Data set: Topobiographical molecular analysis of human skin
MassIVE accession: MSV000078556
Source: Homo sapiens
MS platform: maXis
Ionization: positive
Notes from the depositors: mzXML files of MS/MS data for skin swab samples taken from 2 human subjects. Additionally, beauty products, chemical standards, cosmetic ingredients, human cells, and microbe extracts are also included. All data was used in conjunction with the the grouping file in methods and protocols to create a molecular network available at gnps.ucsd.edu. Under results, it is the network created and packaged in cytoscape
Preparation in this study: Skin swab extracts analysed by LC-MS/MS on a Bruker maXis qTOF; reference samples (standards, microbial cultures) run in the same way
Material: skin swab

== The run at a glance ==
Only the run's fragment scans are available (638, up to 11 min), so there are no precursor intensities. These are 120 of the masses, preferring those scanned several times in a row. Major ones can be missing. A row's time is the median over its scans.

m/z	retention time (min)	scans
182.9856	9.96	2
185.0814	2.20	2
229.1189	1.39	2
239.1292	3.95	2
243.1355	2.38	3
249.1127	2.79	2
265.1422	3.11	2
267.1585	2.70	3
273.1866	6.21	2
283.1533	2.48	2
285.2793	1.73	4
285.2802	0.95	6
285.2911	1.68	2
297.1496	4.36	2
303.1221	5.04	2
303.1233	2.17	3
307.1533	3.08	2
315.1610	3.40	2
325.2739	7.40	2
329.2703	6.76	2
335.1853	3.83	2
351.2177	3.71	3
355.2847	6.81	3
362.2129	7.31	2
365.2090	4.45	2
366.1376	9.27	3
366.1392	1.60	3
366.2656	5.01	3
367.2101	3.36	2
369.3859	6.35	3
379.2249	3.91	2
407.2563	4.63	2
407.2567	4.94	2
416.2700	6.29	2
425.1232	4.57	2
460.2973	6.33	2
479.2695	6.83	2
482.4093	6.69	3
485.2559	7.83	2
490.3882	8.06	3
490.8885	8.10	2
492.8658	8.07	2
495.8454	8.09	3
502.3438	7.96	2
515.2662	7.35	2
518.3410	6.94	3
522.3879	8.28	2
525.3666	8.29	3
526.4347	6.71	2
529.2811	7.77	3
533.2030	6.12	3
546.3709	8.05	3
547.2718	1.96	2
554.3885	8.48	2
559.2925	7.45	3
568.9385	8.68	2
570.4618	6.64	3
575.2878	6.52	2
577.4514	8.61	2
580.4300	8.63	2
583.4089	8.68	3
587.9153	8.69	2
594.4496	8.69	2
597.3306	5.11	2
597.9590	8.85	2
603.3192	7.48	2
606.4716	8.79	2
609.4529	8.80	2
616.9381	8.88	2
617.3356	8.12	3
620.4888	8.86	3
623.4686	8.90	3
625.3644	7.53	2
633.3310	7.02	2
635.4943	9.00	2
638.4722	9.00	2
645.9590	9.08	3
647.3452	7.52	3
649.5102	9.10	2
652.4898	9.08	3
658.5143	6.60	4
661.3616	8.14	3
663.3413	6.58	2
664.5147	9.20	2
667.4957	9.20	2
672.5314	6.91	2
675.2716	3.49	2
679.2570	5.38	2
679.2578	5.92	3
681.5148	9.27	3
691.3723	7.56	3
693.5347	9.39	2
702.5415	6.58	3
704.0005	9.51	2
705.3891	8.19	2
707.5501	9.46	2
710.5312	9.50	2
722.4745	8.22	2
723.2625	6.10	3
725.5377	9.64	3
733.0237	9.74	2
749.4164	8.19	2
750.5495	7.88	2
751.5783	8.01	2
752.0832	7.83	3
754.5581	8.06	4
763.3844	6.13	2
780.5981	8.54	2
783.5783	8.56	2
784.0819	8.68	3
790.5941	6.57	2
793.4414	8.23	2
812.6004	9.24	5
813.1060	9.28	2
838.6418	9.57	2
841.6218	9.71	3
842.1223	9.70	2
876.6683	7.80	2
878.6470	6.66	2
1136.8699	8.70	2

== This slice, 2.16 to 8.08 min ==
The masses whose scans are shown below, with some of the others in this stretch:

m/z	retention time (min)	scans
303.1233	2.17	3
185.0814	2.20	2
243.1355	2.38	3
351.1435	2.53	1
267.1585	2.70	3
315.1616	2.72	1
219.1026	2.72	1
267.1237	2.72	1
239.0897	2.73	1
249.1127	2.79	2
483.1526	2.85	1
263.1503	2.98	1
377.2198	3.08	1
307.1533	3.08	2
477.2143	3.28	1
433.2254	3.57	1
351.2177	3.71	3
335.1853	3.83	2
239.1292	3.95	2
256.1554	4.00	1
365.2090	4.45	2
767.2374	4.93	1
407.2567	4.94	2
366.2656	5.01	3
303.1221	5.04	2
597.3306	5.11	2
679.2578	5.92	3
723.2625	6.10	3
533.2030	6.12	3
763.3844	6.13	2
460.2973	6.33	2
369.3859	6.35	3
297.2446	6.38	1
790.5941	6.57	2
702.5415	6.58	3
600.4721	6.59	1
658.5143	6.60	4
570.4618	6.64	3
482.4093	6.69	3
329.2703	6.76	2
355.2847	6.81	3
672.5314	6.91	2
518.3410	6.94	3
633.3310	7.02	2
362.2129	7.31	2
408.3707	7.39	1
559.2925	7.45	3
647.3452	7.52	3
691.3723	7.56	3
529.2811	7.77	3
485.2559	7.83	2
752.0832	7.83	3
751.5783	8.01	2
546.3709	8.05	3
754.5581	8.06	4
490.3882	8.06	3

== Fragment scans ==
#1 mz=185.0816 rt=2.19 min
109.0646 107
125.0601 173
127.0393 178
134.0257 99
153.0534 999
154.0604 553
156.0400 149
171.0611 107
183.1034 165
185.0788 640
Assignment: Ion C9H13O4+, likely [M+H]+ of C9H12O4; structure open. Confidence 0.90.
Peak formulas, by exact mass:
  185.0788 = C9H13O4+ precursor
  153.0534 = C8H9O3+ (loss of CH4O)
  127.0393 = C6H7O3+ (loss of C3H6O)
  125.0601 = C7H9O2+ (loss of C2H4O2)
  109.0646 = C7H9O+ (loss of C2H4O3)
Candidates for C9H12O4 [M+H]+, with the chance of each:
  3,4,5-Trimethoxyphenol, COc1cc(O)cc(OC)c1OC 12%
  2,4,6-Trimethoxyphenol, COc1cc(OC)c(O)c(OC)c1 6%
  methyl 2-acetyl-5-methyl-2,3-dihydrofuran-4-carboxylate, COC(=O)C1=C(C)OC(C(C)=O)C1 4%
  something else 78%

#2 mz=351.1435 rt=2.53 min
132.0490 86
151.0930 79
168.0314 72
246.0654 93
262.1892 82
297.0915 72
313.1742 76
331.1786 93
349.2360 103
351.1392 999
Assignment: Ion formula probably C16H24NaO7+. Another ion of the same compound would help confirm this.

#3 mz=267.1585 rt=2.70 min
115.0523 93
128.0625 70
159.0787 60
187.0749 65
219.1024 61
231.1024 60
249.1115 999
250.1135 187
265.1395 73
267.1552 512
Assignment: Likely metal adduct ion. Confidence 0.56.

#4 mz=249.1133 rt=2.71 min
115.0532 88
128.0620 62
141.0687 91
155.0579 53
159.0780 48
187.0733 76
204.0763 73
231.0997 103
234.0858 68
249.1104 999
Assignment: Ion formula probably C14H17O4+. Confidence 0.59.
Peak formulas, by exact mass:
  249.1104 = C14H17O4+ precursor
  231.0997 = C14H15O3+ (loss of H2O)
  187.0733 = C12H11O2+ (loss of C2H6O2)
  159.0780 = C11H11O+ (loss of C3H6O3)
  141.0687 = C11H9+ (loss of C3H8O4)
  115.0532 = C9H7+ (loss of C5H10O4)
Candidates for C14H16O4 [M+H]+, with the chance of each:
  COc1cc2c(cc1CC1CO1)C(=O)C(C)OC2 4%
  COc1ccc2c(c1CC1CO1)COC(C)C2=O 4%
  COc1cc2c(cc1CC1CO1)COC(C)C2=O 3%
  something else 89%

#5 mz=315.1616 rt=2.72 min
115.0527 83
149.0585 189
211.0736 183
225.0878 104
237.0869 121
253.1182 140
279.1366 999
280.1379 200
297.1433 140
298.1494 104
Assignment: Likely metal adduct ion. Confidence 0.55.

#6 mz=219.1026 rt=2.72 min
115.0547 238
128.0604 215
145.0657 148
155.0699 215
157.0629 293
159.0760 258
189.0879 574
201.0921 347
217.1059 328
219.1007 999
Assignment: Ion formula probably C13H15O3+. Confidence 0.60.
Peak formulas, by exact mass:
  219.1007 = C13H15O3+ precursor
  201.0921 = C13H13O2+ (loss of H2O)
  189.0879 = C12H13O2+ (loss of CH2O)
  157.0629 = C11H9O+ (loss of C2H6O2)
  155.0699 = C8H11O3+ (loss of C5H4)
  145.0657 = C10H9O+ (loss of C3H6O2)
  115.0547 = C9H7+ (loss of C4H8O3)

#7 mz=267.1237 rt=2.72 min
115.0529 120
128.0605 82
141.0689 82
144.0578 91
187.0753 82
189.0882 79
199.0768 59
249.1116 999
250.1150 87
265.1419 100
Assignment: Ion formula probably C14H19O5+. This scan alone may not settle the call. Confidence 0.55.
Peak formulas, by exact mass:
  249.1116 = C14H17O4+ (loss of H2O)
  189.0882 = C12H13O2+ (loss of C2H6O3)
  187.0753 = C12H11O2+
  141.0689 = C11H9+
  115.0529 = C9H7+ (loss of C5H12O5)

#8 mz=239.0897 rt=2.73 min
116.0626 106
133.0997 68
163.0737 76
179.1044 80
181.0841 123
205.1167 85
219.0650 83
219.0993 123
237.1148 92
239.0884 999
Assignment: Ion formula probably C10H16NaO5+. Another ion of the same compound would help confirm this.

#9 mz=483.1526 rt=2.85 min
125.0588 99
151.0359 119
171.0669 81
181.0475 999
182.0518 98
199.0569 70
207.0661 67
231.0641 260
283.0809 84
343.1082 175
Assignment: Ion formula probably C22H27O12+. Another ion of the same compound would help confirm this. Confidence 0.57.
Peak formulas, by exact mass:
  283.0809 = C13H15O7+
  231.0641 = C13H11O4+
  207.0661 = C11H11O4+
  199.0569 = C9H11O5+
  181.0475 = C9H9O4+
  125.0588 = C7H9O2+

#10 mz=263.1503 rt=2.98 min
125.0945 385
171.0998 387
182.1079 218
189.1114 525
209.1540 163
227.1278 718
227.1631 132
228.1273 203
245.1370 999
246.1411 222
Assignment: Ion C12H23O6+, likely [M+H]+ of C12H22O6; structure open. Confidence 0.95. Likely class: Hydroxy acids and derivatives.
Peak formulas, by exact mass:
  245.1370 = C12H21O5+ (loss of H2O)
  227.1278 = C12H19O4+ (loss of 2 H2O)
  189.1114 = C9H17O4+ (loss of C3H6O2)
  171.0998 = C9H15O3+ (loss of C3H8O3)
  125.0945 = C8H13O+ (loss of C4H10O5)

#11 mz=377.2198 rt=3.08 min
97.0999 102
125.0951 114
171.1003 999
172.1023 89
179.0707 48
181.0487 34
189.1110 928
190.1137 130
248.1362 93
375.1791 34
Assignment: Ion formula C18H33O8+; adduct and structure open. Confidence 1.00.
Peak formulas, by exact mass:
  189.1110 = C9H17O4+ (loss of C9H16O4)
  179.0707 = C10H11O3+
  171.1003 = C9H15O3+
  125.0951 = C8H13O+
  97.0999 = C7H13+

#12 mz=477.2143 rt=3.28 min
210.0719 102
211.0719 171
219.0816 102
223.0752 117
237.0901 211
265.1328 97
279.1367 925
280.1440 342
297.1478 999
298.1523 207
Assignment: Ion C25H33O9+, likely [M+H]+ of C25H32O9; structure open. Confidence 0.90.
Peak formulas, by exact mass:
  297.1478 = C19H21O3+ (loss of C6H12O6)
  279.1367 = C19H19O2+ (loss of C6H14O7)
  237.0901 = C16H13O2+
  223.0752 = C15H11O2+
  219.0816 = C16H11O+
  211.0719 = C14H11O2+

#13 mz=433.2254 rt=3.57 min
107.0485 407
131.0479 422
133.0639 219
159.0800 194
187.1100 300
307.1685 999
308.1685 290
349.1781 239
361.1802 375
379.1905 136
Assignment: Ion C24H33O7+, likely [M+H]+ of C24H32O7; structure open. Confidence 0.96.
Peak formulas, by exact mass:
  379.1905 = C24H27O4+ (loss of 3 H2O)
  361.1802 = C24H25O3+
  349.1781 = C23H25O3+
  307.1685 = C21H23O2+
  187.1100 = C13H15O+
  159.0800 = C11H11O+
  133.0639 = C9H9O+
  131.0479 = C9H7O+
  107.0485 = C7H7O+

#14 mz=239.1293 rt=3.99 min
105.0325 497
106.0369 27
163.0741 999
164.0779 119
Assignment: Ion C13H19O4+, likely [M+H]+ of C13H18O4; structure open. Confidence 1.00. Likely class: Benzene and substituted derivatives.
Peak formulas, by exact mass:
  163.0741 = C10H11O2+ (loss of C3H8O2)
  105.0325 = C7H5O+ (loss of C6H14O3)

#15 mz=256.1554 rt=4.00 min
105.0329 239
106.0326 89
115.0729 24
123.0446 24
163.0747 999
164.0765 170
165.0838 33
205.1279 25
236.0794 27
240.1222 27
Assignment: Comes out with scan 14, and together they fit one molecule, C13H18O4, as [M+H]+ there and [M+NH4]+ here. That would make the ion C13H22NO4+.
Peak formulas, by exact mass:
  163.0747 = C10H11O2+
  105.0329 = C7H5O+
Candidates for C13H18O4 [M+NH4]+, with the chance of each:
  1-(2-hydroxypropoxy)propan-2-yl benzoate, CC(O)COCC(C)OC(=O)c1ccccc1 28%
  1-(1-hydroxypropan-2-yloxy)propan-2-yl benzoate, CC(CO)OCC(C)OC(=O)c1ccccc1 9%
  2-(2-hydroxypropoxy)propyl benzoate, CC(O)COC(C)COC(=O)c1ccccc1 7%
  2-(1-hydroxypropan-2-yloxy)propyl benzoate, CC(CO)OC(C)COC(=O)c1ccccc1 3%
  something else 53%

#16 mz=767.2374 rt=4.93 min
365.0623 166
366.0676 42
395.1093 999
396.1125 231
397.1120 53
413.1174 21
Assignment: Ion formula C40H40NaO14+; adduct and structure open. Confidence 1.00. Likely class: Flavonoids.

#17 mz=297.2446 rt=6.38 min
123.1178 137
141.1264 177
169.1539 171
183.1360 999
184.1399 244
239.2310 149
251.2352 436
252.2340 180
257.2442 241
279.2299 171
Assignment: Ion formula C18H33O3+; adduct and structure open. Confidence 0.99.
Peak formulas, by exact mass:
  279.2299 = C18H31O2+ (loss of H2O)
  251.2352 = C17H31O+ (loss of CH2O2)
  183.1360 = C11H19O2+ (loss of C7H14O)
  141.1264 = C9H17O+ (loss of C9H16O2)
  123.1178 = C9H15+ (loss of C9H18O3)

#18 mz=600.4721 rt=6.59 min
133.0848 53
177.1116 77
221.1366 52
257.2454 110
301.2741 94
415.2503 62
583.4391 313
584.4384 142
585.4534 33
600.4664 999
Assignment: Ion formula C30H66NO10+; adduct and structure open. Confidence 1.00. Likely class: Organooxygen compounds.
Peak formulas, by exact mass:
  600.4664 = C30H66NO10+ precursor
  584.4384 = C29H62NO10+ (loss of CH4)
  583.4391 = C30H63O10+ (loss of NH3)
  415.2503 = C18H39O10+ (loss of C12H27N)
  301.2741 = C18H37O3+
  257.2454 = C16H33O2+
  221.1366 = C10H21O5+
  177.1116 = C8H17O4+
  133.0848 = C6H13O3+

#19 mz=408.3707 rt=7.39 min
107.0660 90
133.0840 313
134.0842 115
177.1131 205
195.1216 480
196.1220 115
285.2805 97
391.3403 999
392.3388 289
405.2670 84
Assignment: Ion formula C22H50NO5+; adduct and structure open. Confidence 1.00. Likely class: Organooxygen compounds.
Peak formulas, by exact mass:
  392.3388 = C21H46NO5+ (loss of CH4)
  391.3403 = C22H47O5+ (loss of NH3)
  195.1216 = C8H19O5+

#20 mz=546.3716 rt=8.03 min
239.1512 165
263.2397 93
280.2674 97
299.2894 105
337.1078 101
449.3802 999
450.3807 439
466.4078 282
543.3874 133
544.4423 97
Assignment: Ion formula C25H56NO9S+; adduct and structure open. Confidence 0.90.
Peak formulas, by exact mass:
  449.3802 = C25H53O6+ (loss of H3NO3S)
  299.2894 = C19H39O2+

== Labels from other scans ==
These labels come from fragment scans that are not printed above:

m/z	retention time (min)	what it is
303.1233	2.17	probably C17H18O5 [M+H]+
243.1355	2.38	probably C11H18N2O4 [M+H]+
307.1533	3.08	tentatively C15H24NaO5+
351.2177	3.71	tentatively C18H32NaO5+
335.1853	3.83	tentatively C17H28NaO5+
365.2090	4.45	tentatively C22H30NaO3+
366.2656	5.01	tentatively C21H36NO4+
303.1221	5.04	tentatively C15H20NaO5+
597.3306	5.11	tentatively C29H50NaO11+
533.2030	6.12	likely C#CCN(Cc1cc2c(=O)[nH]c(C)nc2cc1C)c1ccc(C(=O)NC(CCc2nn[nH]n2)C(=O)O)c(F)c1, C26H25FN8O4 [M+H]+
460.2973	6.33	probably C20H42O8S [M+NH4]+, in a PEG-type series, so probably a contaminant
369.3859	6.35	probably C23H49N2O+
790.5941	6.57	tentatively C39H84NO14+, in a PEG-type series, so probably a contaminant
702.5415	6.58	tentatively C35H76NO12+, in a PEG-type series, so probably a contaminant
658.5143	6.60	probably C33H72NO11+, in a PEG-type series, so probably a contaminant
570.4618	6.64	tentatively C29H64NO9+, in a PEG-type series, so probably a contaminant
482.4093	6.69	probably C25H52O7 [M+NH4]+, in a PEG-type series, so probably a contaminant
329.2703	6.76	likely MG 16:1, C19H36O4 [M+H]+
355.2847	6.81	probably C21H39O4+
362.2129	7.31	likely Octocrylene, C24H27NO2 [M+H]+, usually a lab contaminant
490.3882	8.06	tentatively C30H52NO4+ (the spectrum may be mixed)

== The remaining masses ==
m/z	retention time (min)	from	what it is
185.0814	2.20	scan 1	probably C9H12O4 [M+H]+
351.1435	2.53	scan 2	tentatively C16H24NaO7+
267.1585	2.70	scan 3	probably a metal adduct ion
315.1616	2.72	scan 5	probably a metal adduct ion
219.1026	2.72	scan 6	tentatively C13H15O3+
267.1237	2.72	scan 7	tentatively C14H19O5+
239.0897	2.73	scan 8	tentatively C10H16NaO5+
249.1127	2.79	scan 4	tentatively C14H17O4+
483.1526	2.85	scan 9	tentatively C22H27O12+
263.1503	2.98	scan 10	probably C12H22O6 [M+H]+
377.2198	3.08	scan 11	C18H33O8+
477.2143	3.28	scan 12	probably C25H32O9 [M+H]+
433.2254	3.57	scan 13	probably C24H32O7 [M+H]+
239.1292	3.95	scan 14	probably C13H18O4 [M+H]+
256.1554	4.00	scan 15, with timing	probably [M+NH4]+ of the molecule that gives 239.1292 (C13H18O4)
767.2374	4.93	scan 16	C40H40NaO14+
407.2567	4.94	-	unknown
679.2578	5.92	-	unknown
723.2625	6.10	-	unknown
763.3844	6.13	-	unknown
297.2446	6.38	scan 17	C18H33O3+
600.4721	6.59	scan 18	C30H66NO10+
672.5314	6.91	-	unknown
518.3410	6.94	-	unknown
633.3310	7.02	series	likely a PEG-type polymer or detergent, in a series with steps of C2H4O
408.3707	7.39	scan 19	C22H50NO5+
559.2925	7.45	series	likely a PEG-type polymer or detergent, in a series with steps of C2H4O
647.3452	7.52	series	likely a PEG-type polymer or detergent, in a series with steps of C2H4O
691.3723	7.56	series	likely a PEG-type polymer or detergent, in a series with steps of C2H4O
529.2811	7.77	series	likely a PEG-type polymer or detergent, in a series with steps of C2H4O
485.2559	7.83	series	likely a PEG-type polymer or detergent, in a series with steps of C2H4O
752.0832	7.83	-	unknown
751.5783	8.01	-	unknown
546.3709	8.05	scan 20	C25H56NO9S+
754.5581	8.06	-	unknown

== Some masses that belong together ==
- At 3.95 min, 2 masses probably come from one molecule, C13H18O4: 239.1292 [M+H]+ and 256.1554 [M+NH4]+.